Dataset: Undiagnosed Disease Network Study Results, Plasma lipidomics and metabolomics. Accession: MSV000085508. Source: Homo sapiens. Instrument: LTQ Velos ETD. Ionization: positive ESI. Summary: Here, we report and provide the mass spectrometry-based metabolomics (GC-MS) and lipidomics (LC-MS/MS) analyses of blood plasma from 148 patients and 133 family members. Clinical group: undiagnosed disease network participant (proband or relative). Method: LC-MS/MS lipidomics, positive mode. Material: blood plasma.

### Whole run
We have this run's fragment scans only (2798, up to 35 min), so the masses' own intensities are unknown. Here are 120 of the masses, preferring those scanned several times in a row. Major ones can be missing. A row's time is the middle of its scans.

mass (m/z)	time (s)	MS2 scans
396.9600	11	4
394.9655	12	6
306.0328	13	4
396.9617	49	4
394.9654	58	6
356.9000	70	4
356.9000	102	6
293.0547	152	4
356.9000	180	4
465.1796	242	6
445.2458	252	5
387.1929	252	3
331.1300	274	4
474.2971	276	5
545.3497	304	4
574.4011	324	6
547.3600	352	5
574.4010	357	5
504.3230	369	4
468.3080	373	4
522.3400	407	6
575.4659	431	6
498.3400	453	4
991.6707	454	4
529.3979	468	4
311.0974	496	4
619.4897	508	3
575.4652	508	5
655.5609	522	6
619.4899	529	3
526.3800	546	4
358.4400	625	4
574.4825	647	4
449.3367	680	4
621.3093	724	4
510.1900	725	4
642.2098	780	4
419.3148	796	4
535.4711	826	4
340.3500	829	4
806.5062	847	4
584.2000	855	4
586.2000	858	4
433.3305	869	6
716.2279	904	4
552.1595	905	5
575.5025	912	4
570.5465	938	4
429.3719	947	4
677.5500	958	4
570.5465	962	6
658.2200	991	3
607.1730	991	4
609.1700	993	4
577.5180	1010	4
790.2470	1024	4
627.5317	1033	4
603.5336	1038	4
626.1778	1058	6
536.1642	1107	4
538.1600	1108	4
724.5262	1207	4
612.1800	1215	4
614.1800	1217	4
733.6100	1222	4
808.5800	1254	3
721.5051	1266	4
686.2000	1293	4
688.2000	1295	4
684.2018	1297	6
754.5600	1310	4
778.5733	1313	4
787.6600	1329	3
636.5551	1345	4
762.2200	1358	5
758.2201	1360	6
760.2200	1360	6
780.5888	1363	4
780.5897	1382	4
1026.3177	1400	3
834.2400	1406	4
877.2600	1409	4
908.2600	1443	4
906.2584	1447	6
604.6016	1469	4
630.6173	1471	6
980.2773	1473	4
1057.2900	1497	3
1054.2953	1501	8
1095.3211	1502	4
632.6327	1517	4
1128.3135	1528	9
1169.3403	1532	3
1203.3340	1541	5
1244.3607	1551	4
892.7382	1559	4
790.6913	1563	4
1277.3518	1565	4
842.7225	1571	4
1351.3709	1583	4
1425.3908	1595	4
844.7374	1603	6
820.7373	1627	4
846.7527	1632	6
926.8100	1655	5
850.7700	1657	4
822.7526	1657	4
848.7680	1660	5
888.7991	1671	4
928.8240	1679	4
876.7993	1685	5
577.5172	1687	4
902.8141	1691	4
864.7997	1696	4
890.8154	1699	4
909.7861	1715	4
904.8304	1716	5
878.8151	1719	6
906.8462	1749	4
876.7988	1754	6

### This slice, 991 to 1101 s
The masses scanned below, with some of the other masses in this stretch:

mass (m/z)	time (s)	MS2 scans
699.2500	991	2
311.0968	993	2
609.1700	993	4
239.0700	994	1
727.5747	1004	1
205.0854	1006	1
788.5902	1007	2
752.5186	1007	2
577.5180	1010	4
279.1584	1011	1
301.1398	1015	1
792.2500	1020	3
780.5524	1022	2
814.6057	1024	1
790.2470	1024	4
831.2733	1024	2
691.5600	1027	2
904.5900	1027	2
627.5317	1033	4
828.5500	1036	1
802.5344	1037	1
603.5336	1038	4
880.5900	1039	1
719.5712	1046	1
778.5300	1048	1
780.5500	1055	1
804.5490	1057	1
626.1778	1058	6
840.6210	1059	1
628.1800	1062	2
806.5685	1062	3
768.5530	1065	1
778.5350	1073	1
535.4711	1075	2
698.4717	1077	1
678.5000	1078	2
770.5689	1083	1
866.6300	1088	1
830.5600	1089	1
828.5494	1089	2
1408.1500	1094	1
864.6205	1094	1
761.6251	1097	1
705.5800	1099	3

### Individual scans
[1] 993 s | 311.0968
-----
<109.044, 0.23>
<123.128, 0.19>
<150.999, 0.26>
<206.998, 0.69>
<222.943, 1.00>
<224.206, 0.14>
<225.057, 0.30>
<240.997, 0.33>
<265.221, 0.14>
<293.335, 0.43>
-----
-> Likely siloxane background ion. A better scan would help confirm this.

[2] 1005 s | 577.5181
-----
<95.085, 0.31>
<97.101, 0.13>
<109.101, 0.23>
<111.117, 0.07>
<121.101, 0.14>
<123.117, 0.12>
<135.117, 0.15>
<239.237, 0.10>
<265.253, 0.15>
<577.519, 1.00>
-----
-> Ion formula C37H69O4+; adduct and structure open. Likely class: Glycerolipids.
Fragment ions: m/z 577.519 C37H69O4+ precursor | m/z 265.253 C18H33O+ | m/z 239.237 C16H31O+ | m/z 135.117 C10H15+ | m/z 123.117 C9H15+ | m/z 121.101 C9H13+ | m/z 111.117 C8H15+ | m/z 109.101 C8H13+ | m/z 97.101 C7H13+ | m/z 95.085 C7H11+

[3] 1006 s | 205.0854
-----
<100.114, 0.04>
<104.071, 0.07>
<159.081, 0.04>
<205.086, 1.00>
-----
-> Best ion formula, uncertain: C12H13O3+.

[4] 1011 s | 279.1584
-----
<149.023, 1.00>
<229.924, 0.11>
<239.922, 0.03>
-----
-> Ion C16H23O4+, likely [M+H]+ of C16H22O4; structure open. Likely class: Benzene and substituted derivatives.
Fragment ions: m/z 149.023 C8H5O3+ (C8H18O lost)

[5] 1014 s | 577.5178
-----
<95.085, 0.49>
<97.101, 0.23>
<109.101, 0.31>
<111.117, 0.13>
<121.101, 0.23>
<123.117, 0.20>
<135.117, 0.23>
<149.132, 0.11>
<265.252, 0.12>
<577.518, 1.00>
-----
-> Ion formula C37H69O4+; adduct and structure open. Likely class: Glycerolipids.
Fragment ions: m/z 577.518 C37H69O4+ precursor | m/z 265.252 C18H33O+ | m/z 149.132 C11H17+ | m/z 135.117 C10H15+ | m/z 123.117 C9H15+ | m/z 121.101 C9H13+ | m/z 111.117 C8H15+ | m/z 109.101 C8H13+ | m/z 97.101 C7H13+ | m/z 95.085 C7H11+

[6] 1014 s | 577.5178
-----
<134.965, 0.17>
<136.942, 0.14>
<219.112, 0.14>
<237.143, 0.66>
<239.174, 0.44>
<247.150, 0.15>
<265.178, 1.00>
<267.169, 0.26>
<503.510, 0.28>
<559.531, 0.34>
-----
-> Ion formula C37H69O4+; adduct and structure open. A better scan would help confirm this. Much of the strong signal is not assigned to this ion.

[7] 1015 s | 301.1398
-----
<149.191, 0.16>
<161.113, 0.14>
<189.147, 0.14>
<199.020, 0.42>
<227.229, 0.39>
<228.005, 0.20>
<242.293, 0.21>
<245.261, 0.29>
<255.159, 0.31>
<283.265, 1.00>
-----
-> Ion formula C16H22NaO4+; adduct and structure open. Another ion of the same compound would help confirm this. Much of the strong signal is not assigned to this ion.

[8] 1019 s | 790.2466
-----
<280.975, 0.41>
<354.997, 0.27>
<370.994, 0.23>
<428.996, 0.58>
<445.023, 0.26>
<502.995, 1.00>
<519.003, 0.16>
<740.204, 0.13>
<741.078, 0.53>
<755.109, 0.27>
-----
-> Likely siloxane background ion. A better scan would help confirm this.

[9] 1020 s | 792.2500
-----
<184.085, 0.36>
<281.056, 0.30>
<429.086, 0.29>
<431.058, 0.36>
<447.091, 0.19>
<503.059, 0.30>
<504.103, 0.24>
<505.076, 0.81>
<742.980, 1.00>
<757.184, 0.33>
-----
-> Likely siloxane background ion. A better scan would help confirm this.

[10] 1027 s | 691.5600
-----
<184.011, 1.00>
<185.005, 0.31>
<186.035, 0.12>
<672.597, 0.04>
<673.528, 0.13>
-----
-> Likely inorganic or metal-containing ion. A better scan would help confirm this.

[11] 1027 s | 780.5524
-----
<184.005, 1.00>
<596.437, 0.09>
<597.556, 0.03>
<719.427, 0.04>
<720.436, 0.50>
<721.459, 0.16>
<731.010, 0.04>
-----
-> Best ion formula, uncertain: C44H79NO8P+.

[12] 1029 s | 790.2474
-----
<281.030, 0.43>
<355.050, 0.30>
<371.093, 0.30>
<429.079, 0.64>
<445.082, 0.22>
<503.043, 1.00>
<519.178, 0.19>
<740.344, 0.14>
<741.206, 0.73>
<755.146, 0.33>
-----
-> Likely siloxane background ion. A better scan would help confirm this.

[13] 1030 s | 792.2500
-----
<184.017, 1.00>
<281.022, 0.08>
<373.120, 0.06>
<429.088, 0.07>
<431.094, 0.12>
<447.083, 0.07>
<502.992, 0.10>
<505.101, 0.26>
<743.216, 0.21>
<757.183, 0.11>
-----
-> Likely siloxane background ion. A better scan would help confirm this.

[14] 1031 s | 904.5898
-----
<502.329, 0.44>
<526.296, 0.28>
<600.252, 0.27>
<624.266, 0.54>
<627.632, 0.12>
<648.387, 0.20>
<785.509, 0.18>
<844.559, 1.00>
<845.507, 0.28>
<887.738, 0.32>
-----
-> Best ion formula, uncertain: C47H87NO13P+. A better scan would help confirm this. Much of the strong signal is not assigned to this ion.

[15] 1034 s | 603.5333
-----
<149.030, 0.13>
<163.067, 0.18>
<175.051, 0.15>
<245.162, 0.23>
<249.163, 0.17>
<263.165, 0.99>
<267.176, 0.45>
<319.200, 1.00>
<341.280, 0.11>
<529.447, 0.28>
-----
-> Best ion formula, uncertain: C39H71O4+. Much of the strong signal is not assigned to this ion.

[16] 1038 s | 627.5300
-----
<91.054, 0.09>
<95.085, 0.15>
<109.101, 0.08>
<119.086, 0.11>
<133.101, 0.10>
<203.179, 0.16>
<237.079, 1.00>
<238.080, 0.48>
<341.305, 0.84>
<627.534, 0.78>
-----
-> Best ion formula, uncertain: C41H71O4+.

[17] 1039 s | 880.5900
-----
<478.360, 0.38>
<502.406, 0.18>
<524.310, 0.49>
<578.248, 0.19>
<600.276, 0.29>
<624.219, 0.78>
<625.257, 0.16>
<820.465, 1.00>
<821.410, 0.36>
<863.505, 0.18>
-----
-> Best ion formula, uncertain: C45H87NO13P+. A better scan would help confirm this. Much of the strong signal is not assigned to this ion.

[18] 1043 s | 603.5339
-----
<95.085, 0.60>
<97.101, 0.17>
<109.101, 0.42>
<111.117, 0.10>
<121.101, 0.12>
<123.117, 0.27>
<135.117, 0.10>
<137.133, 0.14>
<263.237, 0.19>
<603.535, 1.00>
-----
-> Ion C39H71O4+, likely [M+H-H2O]+ of C39H72O5; structure open. Likely class: Glycerolipids.
Fragment ions: m/z 603.535 C39H71O4+ precursor | m/z 263.237 C18H31O+ | m/z 137.133 C10H17+ | m/z 135.117 C10H15+ | m/z 123.117 C9H15+ | m/z 121.101 C9H13+ | m/z 111.117 C8H15+ | m/z 109.101 C8H13+ | m/z 97.101 C7H13+ | m/z 95.085 C7H11+

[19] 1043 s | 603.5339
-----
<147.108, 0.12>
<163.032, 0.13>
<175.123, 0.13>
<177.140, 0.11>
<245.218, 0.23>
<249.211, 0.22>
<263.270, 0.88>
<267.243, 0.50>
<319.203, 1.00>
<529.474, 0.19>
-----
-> Best ion formula, uncertain: C39H71O4+. A better scan would help confirm this. Much of the strong signal is not assigned to this ion.

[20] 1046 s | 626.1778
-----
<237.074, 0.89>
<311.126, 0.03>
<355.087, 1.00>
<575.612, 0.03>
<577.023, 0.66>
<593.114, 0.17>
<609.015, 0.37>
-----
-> Likely siloxane background ion. A better scan would help confirm this.

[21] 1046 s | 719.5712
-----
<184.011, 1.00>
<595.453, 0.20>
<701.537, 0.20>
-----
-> Best ion formula, uncertain: C39H80N2O7P+. A better scan would help confirm this.

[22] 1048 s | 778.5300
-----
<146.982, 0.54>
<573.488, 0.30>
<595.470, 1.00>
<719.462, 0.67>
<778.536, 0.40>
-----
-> Best ion formula, uncertain: C42H78NNaO8P+. Likely class: Glycerophospholipids.
Fragment ions: m/z 778.536 C42H78NNaO8P+ precursor | m/z 719.462 C39H69NaO8P+ (C3H9N lost) | m/z 573.488 C37H65O4+ | m/z 146.982 C2H5NaO4P+

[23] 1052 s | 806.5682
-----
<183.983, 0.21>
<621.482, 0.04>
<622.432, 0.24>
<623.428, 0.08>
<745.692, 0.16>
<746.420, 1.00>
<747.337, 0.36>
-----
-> Best ion formula, uncertain: C46H81NO8P+. A better scan would help confirm this. Much of the strong signal is not assigned to this ion.

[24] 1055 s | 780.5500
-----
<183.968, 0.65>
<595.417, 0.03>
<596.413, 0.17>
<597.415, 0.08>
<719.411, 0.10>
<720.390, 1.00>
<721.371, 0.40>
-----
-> Best ion formula, uncertain: C44H79NO8P+. Much of the strong signal is not assigned to this ion.

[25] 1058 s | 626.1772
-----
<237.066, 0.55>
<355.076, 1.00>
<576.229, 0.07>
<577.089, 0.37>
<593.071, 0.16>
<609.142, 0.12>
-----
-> Likely siloxane background ion. A better scan would help confirm this.

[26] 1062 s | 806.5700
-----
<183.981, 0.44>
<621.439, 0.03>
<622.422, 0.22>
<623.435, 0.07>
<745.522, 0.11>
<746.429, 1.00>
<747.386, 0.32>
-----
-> Best ion formula, uncertain: C46H81NO8P+. A better scan would help confirm this. Much of the strong signal is not assigned to this ion.

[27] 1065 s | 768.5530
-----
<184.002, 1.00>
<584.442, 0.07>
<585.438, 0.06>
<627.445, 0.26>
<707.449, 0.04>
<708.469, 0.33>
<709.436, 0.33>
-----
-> Best ion formula, uncertain: C43H79NO8P+.
Fragment ions: m/z 584.442 C33H63NO5P+ (C10H16O3 lost)

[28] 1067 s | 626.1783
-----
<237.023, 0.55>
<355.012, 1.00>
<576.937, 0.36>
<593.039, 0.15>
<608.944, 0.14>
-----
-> Likely siloxane background ion. A better scan would help confirm this.

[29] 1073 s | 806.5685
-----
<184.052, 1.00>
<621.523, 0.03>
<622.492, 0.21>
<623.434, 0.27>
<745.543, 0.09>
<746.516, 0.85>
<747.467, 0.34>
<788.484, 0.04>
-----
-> Best ion formula, uncertain: C46H81NO8P+. A better scan would help confirm this.

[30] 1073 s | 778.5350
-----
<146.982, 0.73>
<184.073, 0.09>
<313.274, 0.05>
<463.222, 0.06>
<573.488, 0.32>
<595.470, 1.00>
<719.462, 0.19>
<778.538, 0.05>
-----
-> Best ion formula, uncertain: C42H78NNaO8P+. Likely class: Glycerophospholipids.
Fragment ions: m/z 778.538 C42H78NNaO8P+ precursor | m/z 719.462 C39H69NaO8P+ (C3H9N lost) | m/z 573.488 C37H65O4+ | m/z 463.222 C23H37NaO6P+ | m/z 313.274 C19H37O3+ | m/z 146.982 C2H5NaO4P+

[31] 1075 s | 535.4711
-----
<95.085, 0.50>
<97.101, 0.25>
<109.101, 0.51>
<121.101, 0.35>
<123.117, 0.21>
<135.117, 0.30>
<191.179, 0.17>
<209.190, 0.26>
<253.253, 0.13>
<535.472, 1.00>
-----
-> Ion formula C34H63O4+; adduct and structure open. Likely class: Glycerolipids.
Fragment ions: m/z 535.472 C34H63O4+ precursor | m/z 253.253 C17H33O+ | m/z 209.190 C14H25O+ | m/z 191.179 C14H23+ | m/z 135.117 C10H15+ | m/z 123.117 C9H15+ | m/z 121.101 C9H13+ | m/z 109.101 C8H13+ | m/z 97.101 C7H13+ | m/z 95.085 C7H11+

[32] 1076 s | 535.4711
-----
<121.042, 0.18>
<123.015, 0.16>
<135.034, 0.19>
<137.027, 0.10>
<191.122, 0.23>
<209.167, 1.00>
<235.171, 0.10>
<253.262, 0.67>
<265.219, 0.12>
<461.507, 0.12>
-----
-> Ion formula C34H63O4+; adduct and structure open. A better scan would help confirm this. Much of the strong signal is not assigned to this ion.

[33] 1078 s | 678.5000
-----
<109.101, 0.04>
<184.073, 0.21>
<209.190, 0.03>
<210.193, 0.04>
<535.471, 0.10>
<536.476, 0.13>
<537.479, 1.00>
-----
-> Best ion formula, uncertain: C44H69ClNO2+. A better scan would help confirm this.

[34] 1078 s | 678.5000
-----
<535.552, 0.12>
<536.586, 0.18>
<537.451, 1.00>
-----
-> Best ion formula, uncertain: C44H69ClNO2+. A better scan would help confirm this.

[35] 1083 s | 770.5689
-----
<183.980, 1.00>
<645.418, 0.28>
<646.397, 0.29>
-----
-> Best ion formula, uncertain: C43H81NO8P+. Likely class: Glycerophospholipids.

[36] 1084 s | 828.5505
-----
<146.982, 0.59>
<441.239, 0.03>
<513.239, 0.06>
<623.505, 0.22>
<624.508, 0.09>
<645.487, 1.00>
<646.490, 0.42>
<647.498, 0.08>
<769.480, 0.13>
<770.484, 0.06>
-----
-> Ion C46H80NNaO8P+, likely [M+Na]+ of C46H80NO8P; structure open. Likely class: Glycerophospholipids.
Fragment ions: m/z 769.480 C43H71NaO8P+ (C3H9N lost) | m/z 513.239 C27H39NaO6P+ | m/z 146.982 C2H5NaO4P+

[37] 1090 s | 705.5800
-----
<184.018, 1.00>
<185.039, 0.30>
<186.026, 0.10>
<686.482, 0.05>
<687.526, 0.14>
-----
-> Best ion formula, uncertain: C40H82O7P+. A better scan would help confirm this. Much of the strong signal is not assigned to this ion.

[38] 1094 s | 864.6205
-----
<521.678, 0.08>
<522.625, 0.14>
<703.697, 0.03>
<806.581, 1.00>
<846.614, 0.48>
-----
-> Best ion formula, uncertain: C46H88NO13+. What was isolated is the M+2 isotope of that ion.

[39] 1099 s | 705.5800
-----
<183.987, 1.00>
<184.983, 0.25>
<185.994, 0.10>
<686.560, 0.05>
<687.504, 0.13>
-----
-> Best ion formula, uncertain: C40H82O7P+. A better scan would help confirm this. Much of the strong signal is not assigned to this ion.

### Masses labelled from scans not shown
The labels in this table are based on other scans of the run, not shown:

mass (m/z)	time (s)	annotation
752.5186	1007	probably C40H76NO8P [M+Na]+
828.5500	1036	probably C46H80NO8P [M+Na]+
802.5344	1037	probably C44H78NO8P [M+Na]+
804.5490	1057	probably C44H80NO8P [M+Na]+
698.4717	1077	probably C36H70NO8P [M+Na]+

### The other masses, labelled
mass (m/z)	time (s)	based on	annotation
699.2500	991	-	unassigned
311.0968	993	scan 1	probably a siloxane background ion
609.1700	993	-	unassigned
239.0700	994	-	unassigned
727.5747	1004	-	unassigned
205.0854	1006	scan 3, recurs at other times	tentatively C12H13O3+ (perhaps background, or a peak's tail)
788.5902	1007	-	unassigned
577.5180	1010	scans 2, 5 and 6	C37H69O4+
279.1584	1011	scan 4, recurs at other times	probably C16H22O4 [M+H]+ (perhaps background, or a peak's tail)
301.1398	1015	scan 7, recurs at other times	probably C16H22NaO4+ (the spectrum may be mixed) (perhaps background, or a peak's tail)
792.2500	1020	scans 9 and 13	probably a siloxane background ion
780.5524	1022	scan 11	tentatively C44H79NO8P+
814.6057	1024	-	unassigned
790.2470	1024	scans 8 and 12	probably a siloxane background ion
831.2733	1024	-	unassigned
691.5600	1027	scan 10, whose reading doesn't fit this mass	unassigned
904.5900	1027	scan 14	tentatively C47H87NO13P+ (the spectrum may be mixed)
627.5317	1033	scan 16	tentatively C41H71O4+
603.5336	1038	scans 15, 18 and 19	probably C39H72O5 [M+H-H2O]+
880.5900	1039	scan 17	tentatively C45H87NO13P+ (the spectrum may be mixed)
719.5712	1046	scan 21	tentatively C39H80N2O7P+
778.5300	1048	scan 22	tentatively C42H78NNaO8P+
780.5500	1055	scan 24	tentatively C44H79NO8P+ (the spectrum may be mixed)
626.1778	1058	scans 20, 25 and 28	probably a siloxane background ion
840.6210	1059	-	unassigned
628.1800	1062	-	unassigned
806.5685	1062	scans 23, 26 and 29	tentatively C46H81NO8P+ (the spectrum may be mixed)
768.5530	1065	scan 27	tentatively C43H79NO8P+
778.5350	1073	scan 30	tentatively C42H78NNaO8P+
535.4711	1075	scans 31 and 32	C34H63O4+
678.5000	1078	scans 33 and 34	tentatively C44H69ClNO2+
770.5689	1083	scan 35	tentatively C43H81NO8P+
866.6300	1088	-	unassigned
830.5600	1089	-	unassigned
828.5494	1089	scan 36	probably C46H80NO8P [M+Na]+
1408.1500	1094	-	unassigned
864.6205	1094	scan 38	perhaps an isotope peak of C46H88NO13+
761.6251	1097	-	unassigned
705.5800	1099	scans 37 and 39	tentatively C40H82O7P+ (the spectrum may be mixed)